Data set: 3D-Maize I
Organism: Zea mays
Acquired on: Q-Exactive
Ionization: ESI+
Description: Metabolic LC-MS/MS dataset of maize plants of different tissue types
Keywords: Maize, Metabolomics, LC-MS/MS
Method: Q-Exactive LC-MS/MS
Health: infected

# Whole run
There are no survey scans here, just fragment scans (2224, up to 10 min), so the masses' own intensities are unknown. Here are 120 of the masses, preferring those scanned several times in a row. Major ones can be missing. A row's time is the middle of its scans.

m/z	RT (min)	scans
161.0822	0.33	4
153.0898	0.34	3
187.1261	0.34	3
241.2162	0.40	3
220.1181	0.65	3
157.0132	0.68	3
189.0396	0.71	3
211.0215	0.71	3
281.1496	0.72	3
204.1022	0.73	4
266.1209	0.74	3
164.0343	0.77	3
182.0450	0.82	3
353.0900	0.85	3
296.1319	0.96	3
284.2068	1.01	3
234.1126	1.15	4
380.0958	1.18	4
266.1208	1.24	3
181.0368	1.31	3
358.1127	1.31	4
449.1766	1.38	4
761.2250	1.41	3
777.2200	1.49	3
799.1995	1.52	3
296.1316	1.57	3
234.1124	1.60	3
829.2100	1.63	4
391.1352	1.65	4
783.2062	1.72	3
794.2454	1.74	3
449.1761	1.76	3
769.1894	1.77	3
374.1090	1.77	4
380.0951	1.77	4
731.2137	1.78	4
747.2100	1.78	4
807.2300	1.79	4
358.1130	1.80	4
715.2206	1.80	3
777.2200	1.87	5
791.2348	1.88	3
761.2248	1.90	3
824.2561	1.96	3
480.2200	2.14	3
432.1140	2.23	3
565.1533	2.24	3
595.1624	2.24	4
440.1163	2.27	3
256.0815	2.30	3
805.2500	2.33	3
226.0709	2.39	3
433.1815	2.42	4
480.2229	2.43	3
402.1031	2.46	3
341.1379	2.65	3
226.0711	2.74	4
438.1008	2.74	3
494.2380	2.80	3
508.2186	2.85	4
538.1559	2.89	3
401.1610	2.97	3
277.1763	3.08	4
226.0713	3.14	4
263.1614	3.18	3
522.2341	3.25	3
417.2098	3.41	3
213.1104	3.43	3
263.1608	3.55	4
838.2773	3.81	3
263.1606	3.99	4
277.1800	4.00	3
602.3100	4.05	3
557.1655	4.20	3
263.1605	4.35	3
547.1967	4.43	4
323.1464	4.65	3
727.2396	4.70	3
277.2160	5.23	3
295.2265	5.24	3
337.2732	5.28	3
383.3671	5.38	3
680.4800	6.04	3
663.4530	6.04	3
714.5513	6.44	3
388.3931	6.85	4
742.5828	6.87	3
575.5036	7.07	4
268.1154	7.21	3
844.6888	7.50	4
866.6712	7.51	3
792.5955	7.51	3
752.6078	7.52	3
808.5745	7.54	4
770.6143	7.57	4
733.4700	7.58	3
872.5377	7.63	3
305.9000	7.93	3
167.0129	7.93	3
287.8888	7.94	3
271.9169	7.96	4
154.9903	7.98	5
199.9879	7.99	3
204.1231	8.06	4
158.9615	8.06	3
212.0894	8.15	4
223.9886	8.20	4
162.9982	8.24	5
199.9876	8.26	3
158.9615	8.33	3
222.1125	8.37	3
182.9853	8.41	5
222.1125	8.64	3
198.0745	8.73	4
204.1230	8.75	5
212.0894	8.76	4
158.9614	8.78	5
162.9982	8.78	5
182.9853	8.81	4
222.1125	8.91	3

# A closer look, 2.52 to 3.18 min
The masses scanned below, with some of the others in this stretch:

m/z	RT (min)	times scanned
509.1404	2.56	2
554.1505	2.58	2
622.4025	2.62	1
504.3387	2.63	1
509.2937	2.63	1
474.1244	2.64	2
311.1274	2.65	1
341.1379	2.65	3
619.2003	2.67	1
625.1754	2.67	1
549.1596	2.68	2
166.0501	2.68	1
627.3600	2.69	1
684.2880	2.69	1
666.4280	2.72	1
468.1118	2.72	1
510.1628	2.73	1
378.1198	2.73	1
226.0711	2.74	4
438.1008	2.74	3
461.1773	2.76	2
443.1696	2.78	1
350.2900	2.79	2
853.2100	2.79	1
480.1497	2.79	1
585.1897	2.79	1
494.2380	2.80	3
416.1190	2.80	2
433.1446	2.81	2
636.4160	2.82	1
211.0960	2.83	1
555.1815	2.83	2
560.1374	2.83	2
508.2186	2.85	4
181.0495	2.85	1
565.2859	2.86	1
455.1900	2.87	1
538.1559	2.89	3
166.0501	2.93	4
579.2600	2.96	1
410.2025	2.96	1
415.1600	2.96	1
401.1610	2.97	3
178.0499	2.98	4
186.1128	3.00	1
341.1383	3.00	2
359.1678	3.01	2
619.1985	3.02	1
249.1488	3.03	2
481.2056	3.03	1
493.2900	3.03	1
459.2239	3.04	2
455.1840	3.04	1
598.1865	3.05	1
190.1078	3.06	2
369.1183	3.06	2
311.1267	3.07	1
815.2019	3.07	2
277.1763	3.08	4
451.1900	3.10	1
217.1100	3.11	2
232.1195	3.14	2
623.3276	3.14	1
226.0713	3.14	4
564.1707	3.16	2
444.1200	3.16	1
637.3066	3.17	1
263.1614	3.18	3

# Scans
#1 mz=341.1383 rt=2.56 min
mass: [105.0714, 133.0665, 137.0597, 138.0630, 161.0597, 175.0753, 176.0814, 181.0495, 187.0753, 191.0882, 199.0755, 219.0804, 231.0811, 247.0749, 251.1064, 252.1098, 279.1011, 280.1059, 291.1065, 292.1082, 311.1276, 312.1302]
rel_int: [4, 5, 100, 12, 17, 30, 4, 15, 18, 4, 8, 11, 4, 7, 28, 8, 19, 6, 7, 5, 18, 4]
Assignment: Composition C20H21O5+; not identified further.
Peaks: 311.1276 = C19H19O4+ (CH2O lost) | 279.1011 = C18H15O3+ (C2H6O2 lost) | 251.1064 = C17H15O2+ (C3H6O3 lost) | 247.0749 = C17H11O2+ | 231.0811 = C17H11O+ | 219.0804 = C16H11O+ (C4H10O4 lost) | 199.0755 = C13H11O2+ (C7H10O3 lost) | 187.0753 = C12H11O2+ (C8H10O3 lost) | 181.0495 = C9H9O4+ (C11H12O lost) | 175.0753 = C11H11O2+ (C9H10O3 lost) | 161.0597 = C10H9O2+ (C10H12O3 lost) | 137.0597 = C8H9O2+

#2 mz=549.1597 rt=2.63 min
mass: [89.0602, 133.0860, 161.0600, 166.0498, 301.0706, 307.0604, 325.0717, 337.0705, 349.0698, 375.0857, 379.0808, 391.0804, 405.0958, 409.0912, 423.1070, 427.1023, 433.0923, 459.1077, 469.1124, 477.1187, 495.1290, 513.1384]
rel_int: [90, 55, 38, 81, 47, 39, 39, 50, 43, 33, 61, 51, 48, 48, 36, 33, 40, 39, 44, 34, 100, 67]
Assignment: Likely formula C26H28O13 ([M+H]+, ion C26H29O13+). Likely class: Flavonoids.
Peaks: 513.1384 = C26H25O11+ (2 H2O lost) | 495.1290 = C26H23O10+ (3 H2O lost) | 477.1187 = C26H21O9+ | 469.1124 = C24H21O10+ | 459.1077 = C26H19O8+ | 433.0923 = C24H17O8+ | 427.1023 = C22H19O9+ (C4H10O4 lost) | 423.1070 = C23H19O8+ | 337.0705 = C19H13O6+ | 325.0717 = C18H13O6+ | 307.0604 = C18H11O5+ | 301.0706 = C16H13O6+ | 161.0600 = C10H9O2+ | 133.0860 = C6H13O3+ | 89.0602 = C4H9O2+

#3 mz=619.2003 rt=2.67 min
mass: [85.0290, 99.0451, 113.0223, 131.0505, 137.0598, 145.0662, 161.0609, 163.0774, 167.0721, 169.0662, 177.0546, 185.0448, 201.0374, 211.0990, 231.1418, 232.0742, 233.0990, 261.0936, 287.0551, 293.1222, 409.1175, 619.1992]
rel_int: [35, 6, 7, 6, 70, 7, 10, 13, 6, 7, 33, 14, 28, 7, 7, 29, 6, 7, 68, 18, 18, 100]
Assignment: Best ion formula, uncertain: C28H36NaO14+.
Peaks: 619.1992 = C28H36NaO14+ precursor | 293.1222 = C10H22NaO8+ | 287.0551 = C15H11O6+ | 232.0742 = C13H12O4+• | 201.0374 = C6H10NaO6+ | 185.0448 = C8H9O5+ | 177.0546 = C10H9O3+ | 169.0662 = C12H9O+ | 161.0609 = C10H9O2+ | 137.0598 = C8H9O2+ | 99.0451 = C5H7O2+ | 85.0290 = C4H5O2+

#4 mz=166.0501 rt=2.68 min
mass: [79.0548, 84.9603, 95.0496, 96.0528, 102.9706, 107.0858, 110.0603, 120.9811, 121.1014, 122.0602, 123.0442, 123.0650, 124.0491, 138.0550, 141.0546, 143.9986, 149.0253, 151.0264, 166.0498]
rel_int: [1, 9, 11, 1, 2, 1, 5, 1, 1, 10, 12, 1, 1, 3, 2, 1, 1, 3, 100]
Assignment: Composition C8H8NO3+; not identified further. Likely class: Benzoxazoles. May be an in-source fragment.
Peaks: 166.0498 = C8H8NO3+ precursor | 151.0264 = C7H5NO3+• | 138.0550 = C7H8NO2+ (CO lost) | 123.0442 = C7H7O2+ (HNCO lost) | 122.0602 = C7H8NO+ (CO2 lost) | 110.0603 = C6H8NO+ (C2O2 lost) | 95.0496 = C6H7O+ (C2HNO2 lost) | 79.0548 = C6H7+ (C2HNO3 lost)

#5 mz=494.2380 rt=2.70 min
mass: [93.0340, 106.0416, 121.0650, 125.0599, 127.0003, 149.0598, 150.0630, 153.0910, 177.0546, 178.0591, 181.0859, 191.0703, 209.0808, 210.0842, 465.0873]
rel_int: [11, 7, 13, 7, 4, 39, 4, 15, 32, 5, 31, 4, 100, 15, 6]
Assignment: Likely formula C25H32O9 ([M+NH4]+, ion C25H36NO9+).
Ranked candidates for C25H32O9 [M+NH4]+: COc1cc(C(OC(C)=O)C(C)Oc2c(OC)cc(C=CCO)cc2OC)cc(OC)c1OC (12%) | other (88%)
Peaks: 209.0808 = C11H13O4+ | 191.0703 = C11H11O3+ | 181.0859 = C10H13O3+ | 177.0546 = C10H9O3+ | 153.0910 = C9H13O2+ | 149.0598 = C9H9O2+ | 125.0599 = C7H9O2+ | 121.0650 = C8H9O+ | 93.0340 = C6H5O+

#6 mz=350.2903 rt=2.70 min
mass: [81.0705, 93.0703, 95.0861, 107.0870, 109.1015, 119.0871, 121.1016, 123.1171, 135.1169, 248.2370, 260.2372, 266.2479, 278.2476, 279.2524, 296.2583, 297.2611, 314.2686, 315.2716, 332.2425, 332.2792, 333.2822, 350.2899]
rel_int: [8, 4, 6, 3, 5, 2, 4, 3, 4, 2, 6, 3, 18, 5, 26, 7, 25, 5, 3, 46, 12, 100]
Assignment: Likely formula C18H39NO5 ([M+H]+, ion C18H40NO5+).
Peaks: 350.2899 = C18H40NO5+ precursor | 332.2792 = C18H38NO4+ (H2O lost) | 314.2686 = C18H36NO3+ (2 H2O lost) | 296.2583 = C18H34NO2+ (3 H2O lost) | 278.2476 = C18H32NO+ | 266.2479 = C17H32NO+ | 260.2372 = C18H30N+ | 248.2370 = C17H30N+ | 135.1169 = C10H15+ | 123.1171 = C9H15+ | 121.1016 = C9H13+ | 109.1015 = C8H13+ | 95.0861 = C7H11+ | 93.0703 = C7H9+ | 81.0705 = C6H9+

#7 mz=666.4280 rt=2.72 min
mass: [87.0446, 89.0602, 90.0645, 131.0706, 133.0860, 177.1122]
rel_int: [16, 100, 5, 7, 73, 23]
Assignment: Likely formula C29H60O15 ([M+NH4]+, ion C29H64NO15+). Likely class: Organooxygen compounds.
Ranked candidates for C29H60O15 [M+NH4]+: COCCOCCOCCOCCOCCOCCOCCOCCOCCOCCOCCOCCOCCOCCO (16%) | OCCOCCOCCOCCOCCOCCOCCCOCCOCCOCCOCCOCCOCCOCCO (in silico) (6%) | other (78%)
Peaks: 177.1122 = C8H17O4+ | 133.0860 = C6H13O3+ | 131.0706 = C6H11O3+ | 89.0602 = C4H9O2+ | 87.0446 = C4H7O2+

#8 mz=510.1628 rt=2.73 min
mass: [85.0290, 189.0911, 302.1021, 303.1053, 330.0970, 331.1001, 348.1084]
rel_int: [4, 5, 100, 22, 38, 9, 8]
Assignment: Likely formula C23H27NO12 ([M+H]+, ion C23H28NO12+).
Peaks: 348.1084 = C17H18NO7+ (C6H10O5 lost) | 330.0970 = C17H16NO6+ (C6H12O6 lost) | 302.1021 = C16H16NO5+ | 189.0911 = C12H13O2+ | 85.0290 = C4H5O2+

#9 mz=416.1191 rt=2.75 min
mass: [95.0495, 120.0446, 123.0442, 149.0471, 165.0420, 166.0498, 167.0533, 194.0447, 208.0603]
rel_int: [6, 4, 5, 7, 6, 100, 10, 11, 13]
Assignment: Likely formula C17H21NO11 ([M+H]+, ion C17H22NO11+).
Peaks: 208.0603 = C10H10NO4+ | 194.0447 = C9H8NO4+ | 166.0498 = C8H8NO3+ | 123.0442 = C7H7O2+ | 120.0446 = C7H6NO+ | 95.0495 = C6H7O+

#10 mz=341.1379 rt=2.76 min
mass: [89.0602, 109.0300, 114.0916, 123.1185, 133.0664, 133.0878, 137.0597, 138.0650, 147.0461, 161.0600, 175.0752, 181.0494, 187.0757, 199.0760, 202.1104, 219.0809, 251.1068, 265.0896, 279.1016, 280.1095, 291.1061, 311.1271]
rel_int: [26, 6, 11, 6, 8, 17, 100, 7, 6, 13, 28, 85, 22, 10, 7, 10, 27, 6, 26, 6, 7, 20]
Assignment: Composition C20H21O5+; not identified further.
Peaks: 311.1271 = C19H19O4+ (CH2O lost) | 279.1016 = C18H15O3+ (C2H6O2 lost) | 251.1068 = C17H15O2+ (C3H6O3 lost) | 219.0809 = C16H11O+ (C4H10O4 lost) | 199.0760 = C13H11O2+ (C7H10O3 lost) | 187.0757 = C12H11O2+ (C8H10O3 lost) | 181.0494 = C9H9O4+ (C11H12O lost) | 175.0752 = C11H11O2+ (C9H10O3 lost) | 161.0600 = C10H9O2+ (C10H12O3 lost) | 137.0597 = C8H9O2+

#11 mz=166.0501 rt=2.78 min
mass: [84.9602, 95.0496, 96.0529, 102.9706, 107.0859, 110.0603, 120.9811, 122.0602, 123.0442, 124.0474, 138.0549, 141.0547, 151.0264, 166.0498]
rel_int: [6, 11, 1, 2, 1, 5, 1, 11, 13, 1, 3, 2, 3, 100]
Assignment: Composition C8H8NO3+; not identified further. Likely class: Benzoxazoles. May be an in-source fragment.
Peaks: 166.0498 = C8H8NO3+ precursor | 151.0264 = C7H5NO3+• | 138.0549 = C7H8NO2+ (CO lost) | 123.0442 = C7H7O2+ (HNCO lost) | 122.0602 = C7H8NO+ (CO2 lost) | 110.0603 = C6H8NO+ (C2O2 lost) | 95.0496 = C6H7O+ (C2HNO2 lost)

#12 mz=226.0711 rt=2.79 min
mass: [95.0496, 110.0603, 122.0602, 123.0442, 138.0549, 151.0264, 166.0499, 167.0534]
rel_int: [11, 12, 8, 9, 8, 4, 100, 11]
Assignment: Composition C10H12NO5+; not identified further.
Peaks: 166.0499 = C8H8NO3+ (C2H4O2 lost) | 138.0549 = C7H8NO2+ (C3H4O3 lost) | 123.0442 = C7H7O2+ (C3H5NO3 lost) | 122.0602 = C7H8NO+ (C3H4O4 lost) | 110.0603 = C6H8NO+ (C4H4O4 lost) | 95.0496 = C6H7O+ (C4H5NO4 lost)

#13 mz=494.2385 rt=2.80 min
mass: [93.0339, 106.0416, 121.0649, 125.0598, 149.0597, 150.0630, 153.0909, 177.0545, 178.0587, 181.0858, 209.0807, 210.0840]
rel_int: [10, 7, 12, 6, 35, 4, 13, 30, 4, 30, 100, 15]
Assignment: Likely formula C25H32O9 ([M+NH4]+, ion C25H36NO9+).
Ranked candidates for C25H32O9 [M+NH4]+: COc1cc(C(OC(C)=O)C(C)Oc2c(OC)cc(C=CCO)cc2OC)cc(OC)c1OC (12%) | other (88%)
Peaks: 209.0807 = C11H13O4+ | 181.0858 = C10H13O3+ | 177.0545 = C10H9O3+ | 153.0909 = C9H13O2+ | 149.0597 = C9H9O2+ | 125.0598 = C7H9O2+ | 121.0649 = C8H9O+ | 93.0339 = C6H5O+

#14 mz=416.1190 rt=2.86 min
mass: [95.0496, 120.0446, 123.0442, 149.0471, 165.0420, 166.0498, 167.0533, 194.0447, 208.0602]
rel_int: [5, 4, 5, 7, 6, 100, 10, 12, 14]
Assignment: Composition C17H22NO11+; not identified further.
Peaks: 208.0602 = C10H10NO4+ | 194.0447 = C9H8NO4+ | 166.0498 = C8H8NO3+ | 123.0442 = C7H7O2+ | 120.0446 = C7H6NO+ | 95.0496 = C6H7O+

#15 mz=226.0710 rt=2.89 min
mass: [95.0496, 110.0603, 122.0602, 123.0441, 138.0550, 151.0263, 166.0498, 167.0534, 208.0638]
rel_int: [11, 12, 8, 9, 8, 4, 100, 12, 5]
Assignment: Composition C10H12NO5+; not identified further.
Peaks: 166.0498 = C8H8NO3+ (C2H4O2 lost) | 138.0550 = C7H8NO2+ (C3H4O3 lost) | 123.0441 = C7H7O2+ (C3H5NO3 lost) | 122.0602 = C7H8NO+ (C3H4O4 lost) | 110.0603 = C6H8NO+ (C4H4O4 lost) | 95.0496 = C6H7O+ (C4H5NO4 lost)

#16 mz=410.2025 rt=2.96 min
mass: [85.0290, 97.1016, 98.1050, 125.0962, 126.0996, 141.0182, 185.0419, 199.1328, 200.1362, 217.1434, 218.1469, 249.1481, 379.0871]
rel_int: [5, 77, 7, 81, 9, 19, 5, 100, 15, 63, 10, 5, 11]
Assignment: Likely formula C17H28O10 ([M+NH4]+, ion C17H32NO10+).
Peaks: 249.1481 = C15H21O3+ | 217.1434 = C11H21O4+ (C6H11NO6 lost) | 199.1328 = C11H19O3+ | 141.0182 = C6H5O4+ | 125.0962 = C8H13O+ | 97.1016 = C7H13+ | 85.0290 = C4H5O2+

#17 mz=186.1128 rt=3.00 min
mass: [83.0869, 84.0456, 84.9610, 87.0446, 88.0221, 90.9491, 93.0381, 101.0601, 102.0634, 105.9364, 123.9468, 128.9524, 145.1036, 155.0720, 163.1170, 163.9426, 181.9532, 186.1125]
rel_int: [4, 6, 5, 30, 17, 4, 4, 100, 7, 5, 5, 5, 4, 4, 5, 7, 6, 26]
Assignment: Best ion formula, uncertain: C9H16NO3+.
Peaks: 186.1125 = C9H16NO3+ precursor | 101.0601 = C5H9O2+ (C4H7NO lost) | 87.0446 = C4H7O2+ (C5H9NO lost)

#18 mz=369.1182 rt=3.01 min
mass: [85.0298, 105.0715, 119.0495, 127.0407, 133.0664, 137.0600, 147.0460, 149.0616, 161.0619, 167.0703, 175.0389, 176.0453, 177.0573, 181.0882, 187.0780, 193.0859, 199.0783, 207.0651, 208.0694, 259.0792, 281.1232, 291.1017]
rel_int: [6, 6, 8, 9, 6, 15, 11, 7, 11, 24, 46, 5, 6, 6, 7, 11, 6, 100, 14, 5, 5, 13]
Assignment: Precursor loses C6H10O5 to 207.0651, C6H8O6 to 193.0859.

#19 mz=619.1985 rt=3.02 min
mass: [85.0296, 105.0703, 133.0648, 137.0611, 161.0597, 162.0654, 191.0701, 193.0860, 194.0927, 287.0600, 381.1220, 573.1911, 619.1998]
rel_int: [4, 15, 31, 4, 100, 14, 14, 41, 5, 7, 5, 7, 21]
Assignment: Likely formula C28H36O14 ([M+Na]+, ion C28H36NaO14+).
Peaks: 619.1998 = C28H36NaO14+ precursor | 193.0860 = C11H13O3+ | 191.0701 = C11H11O3+ | 161.0597 = C10H9O2+ | 133.0648 = C9H9O+ | 105.0703 = C8H9+ | 85.0296 = C4H5O2+

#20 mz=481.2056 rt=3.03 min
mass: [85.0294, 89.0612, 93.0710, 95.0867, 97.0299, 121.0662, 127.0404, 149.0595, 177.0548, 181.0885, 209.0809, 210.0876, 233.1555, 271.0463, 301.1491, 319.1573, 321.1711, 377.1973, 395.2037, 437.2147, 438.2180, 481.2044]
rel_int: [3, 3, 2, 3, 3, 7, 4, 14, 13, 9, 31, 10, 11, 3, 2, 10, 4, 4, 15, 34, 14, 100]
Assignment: Best ion formula, uncertain: C22H34NaO10+. A better scan would help confirm this.
Peaks: 481.2044 = C22H34NaO10+ precursor | 437.2147 = C21H34NaO8+ (CO2 lost) | 395.2037 = C19H32NaO7+ (C3H2O3 lost) | 377.1973 = C21H29O6+ | 321.1711 = C18H25O5+ (C4H9NaO5 lost) | 301.1491 = C11H25O9+ (C11H9NaO lost) | 271.0463 = C11H11O8+ | 209.0809 = C11H13O4+ | 177.0548 = C10H9O3+ | 149.0595 = C9H9O2+ | 95.0867 = C7H11+ | 93.0710 = C7H9+ | 85.0294 = C4H5O2+

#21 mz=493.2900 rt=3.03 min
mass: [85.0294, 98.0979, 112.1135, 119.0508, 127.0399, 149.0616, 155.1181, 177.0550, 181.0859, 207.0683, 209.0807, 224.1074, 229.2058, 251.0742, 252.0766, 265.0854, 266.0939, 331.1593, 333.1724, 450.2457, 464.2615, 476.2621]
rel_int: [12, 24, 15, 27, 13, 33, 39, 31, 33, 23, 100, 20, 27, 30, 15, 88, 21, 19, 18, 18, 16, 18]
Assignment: Small ions: 127.0399 C6H7O3+, 85.0294 C4H5O2+.

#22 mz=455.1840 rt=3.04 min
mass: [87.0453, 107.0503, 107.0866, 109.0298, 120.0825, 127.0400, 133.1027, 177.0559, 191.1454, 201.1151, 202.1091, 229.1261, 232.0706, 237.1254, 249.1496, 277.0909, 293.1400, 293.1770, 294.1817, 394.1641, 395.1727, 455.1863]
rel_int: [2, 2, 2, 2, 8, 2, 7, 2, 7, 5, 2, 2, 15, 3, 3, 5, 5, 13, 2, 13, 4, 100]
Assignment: Small ions: 127.0400 C6H7O3+, 107.0866 C8H11+.

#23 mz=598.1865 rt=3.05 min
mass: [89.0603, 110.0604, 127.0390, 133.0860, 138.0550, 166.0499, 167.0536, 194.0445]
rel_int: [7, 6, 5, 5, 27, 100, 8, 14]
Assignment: Small ions: 110.0604 C6H8NO+, 89.0603 C4H9O2+.

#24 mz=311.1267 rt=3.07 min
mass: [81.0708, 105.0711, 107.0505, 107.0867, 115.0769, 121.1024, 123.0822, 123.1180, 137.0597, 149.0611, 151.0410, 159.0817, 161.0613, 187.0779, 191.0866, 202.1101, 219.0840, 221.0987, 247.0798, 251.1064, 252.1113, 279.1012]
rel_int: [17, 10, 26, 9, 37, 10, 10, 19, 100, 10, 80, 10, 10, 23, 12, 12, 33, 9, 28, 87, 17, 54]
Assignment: Precursor loses CH4O to 279.1012, C2H4O2 to 251.1064. Small ions: 81.0708 C6H9+.

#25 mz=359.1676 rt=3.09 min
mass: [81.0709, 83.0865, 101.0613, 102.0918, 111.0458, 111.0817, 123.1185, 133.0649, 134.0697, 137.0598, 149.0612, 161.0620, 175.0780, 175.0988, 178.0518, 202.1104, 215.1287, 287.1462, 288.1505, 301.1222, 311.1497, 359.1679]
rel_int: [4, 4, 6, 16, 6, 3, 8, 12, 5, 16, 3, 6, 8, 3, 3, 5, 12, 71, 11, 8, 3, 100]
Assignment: Small ions: 102.0918 C5H12NO+, 83.0865 C6H11+.

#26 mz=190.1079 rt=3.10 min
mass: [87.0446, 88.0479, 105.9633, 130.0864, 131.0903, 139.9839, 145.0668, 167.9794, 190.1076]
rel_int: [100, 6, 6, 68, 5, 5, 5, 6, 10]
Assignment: Composition C8H16NO4+; not identified further. Likely class: Carboxylic acids and derivatives.
Peaks: 190.1076 = C8H16NO4+ precursor | 130.0864 = C6H12NO2+ (C2H4O2 lost) | 87.0446 = C4H7O2+ (C4H9NO2 lost)

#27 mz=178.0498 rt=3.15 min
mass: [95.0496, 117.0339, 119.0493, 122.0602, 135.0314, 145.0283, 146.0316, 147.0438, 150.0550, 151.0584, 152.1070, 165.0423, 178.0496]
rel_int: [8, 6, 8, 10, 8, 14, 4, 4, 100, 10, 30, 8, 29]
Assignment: Composition C9H8NO3+; not identified further. May be an in-source fragment.
Peaks: 178.0496 = C9H8NO3+ precursor | 150.0550 = C8H8NO2+ (CO lost) | 122.0602 = C7H8NO+ (C2O2 lost) | 119.0493 = C8H7O+ (CHNO2 lost) | 117.0339 = C8H5O+ (CH3NO2 lost) | 95.0496 = C6H7O+ (C3HNO2 lost)

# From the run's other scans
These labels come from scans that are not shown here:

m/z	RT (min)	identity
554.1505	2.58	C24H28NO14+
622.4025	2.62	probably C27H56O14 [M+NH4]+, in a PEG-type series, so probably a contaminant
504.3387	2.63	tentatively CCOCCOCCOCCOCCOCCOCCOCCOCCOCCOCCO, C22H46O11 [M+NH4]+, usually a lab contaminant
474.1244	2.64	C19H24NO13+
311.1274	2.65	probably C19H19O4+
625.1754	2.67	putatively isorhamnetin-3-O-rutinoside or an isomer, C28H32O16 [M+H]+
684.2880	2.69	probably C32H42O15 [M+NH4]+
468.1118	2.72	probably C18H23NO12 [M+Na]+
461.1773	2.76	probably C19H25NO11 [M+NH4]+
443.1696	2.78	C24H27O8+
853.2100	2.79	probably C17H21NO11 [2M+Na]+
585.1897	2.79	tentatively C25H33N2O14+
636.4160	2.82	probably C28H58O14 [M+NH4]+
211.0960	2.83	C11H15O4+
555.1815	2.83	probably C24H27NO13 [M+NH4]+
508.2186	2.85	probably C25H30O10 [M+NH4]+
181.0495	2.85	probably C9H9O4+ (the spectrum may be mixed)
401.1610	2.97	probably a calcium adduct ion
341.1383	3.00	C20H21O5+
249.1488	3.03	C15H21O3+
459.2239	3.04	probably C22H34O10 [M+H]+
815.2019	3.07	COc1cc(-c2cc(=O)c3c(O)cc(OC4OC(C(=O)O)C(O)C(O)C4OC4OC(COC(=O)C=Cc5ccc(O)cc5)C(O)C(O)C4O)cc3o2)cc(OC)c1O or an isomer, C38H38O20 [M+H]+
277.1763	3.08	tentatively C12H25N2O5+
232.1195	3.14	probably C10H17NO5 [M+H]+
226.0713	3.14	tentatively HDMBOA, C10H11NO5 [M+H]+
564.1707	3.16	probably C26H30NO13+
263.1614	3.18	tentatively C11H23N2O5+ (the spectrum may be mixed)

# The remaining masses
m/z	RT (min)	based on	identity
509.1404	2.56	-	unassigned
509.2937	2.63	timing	probably [M+Na]+ of the molecule that gives 504.3387 (tentatively CCOCCOCCOCCOCCOCCOCCOCCOCCOCCOCCO), usually a lab contaminant
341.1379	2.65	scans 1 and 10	C20H21O5+
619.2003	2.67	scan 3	tentatively C28H36NaO14+
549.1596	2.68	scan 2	probably C26H28O13 [M+H]+
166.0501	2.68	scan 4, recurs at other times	C8H8NO3+ (perhaps background, or a peak's tail)
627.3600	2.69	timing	probably [M+Na]+ of the molecule that gives 622.4025 (C27H56O14), in a PEG-type series, so probably a contaminant
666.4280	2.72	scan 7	probably C29H60O15 [M+NH4]+, in a PEG-type series, so probably a contaminant
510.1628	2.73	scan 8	probably C23H27NO12 [M+H]+
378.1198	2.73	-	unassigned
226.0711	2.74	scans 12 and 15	C10H12NO5+
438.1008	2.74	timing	probably [M+Na]+ of the molecule that gives 416.1190 (C17H21NO11)
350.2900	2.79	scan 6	probably C18H39NO5 [M+H]+
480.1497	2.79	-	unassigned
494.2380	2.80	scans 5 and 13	probably C25H32O9 [M+NH4]+
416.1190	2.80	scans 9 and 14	probably C17H21NO11 [M+H]+
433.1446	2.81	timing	probably [M+NH4]+ of the molecule that gives 416.1190 (C17H21NO11)
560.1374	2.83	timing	probably [M+Na]+ of the molecule that gives 555.1815 (C24H27NO13)
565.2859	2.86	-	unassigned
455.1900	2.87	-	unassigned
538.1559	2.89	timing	probably [M+H]+ of the molecule that gives 555.1815 (C24H27NO13)
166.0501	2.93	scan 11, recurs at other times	C8H8NO3+ (perhaps background, or a peak's tail)
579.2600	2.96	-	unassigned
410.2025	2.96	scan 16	probably C17H28O10 [M+NH4]+
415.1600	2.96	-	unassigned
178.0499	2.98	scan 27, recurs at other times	C9H8NO3+ (perhaps background, or a peak's tail)
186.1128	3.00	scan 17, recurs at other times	tentatively C9H16NO3+ (perhaps background, or a peak's tail)
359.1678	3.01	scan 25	unassigned
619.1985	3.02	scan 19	probably C28H36O14 [M+Na]+
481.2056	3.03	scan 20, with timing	probably [M+Na]+ of the molecule that gives 459.2239 (C22H34O10)
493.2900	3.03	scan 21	unassigned
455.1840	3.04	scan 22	unassigned
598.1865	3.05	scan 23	unassigned
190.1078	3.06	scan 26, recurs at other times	C8H16NO4+ (perhaps background, or a peak's tail)
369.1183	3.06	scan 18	unassigned
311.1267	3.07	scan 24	unassigned
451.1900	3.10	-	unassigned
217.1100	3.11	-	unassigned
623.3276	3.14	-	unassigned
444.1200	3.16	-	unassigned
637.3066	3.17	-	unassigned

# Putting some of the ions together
- At 2.62 min, 2 masses probably come from one molecule, C27H56O14, in a PEG-type series, so probably a contaminant: 622.4025 [M+NH4]+ and 627.3600 [M+Na]+.
- At 2.63 min, 2 masses probably come from one molecule, tentatively CCOCCOCCOCCOCCOCCOCCOCCOCCOCCOCCO (C22H46O11), usually a lab contaminant: 504.3387 [M+NH4]+ and 509.2937 [M+Na]+.
- At 2.80 min, 3 masses probably come from one molecule, C17H21NO11: 416.1190 [M+H]+, 438.1008 [M+Na]+ and 433.1446 [M+NH4]+.
- At 2.83 min, 3 masses probably come from one molecule, C24H27NO13: 555.1815 [M+NH4]+, 538.1559 [M+H]+ and 560.1374 [M+Na]+.
- At 3.04 min, 2 masses probably come from one molecule, C22H34O10: 459.2239 [M+H]+ and 481.2056 [M+Na]+.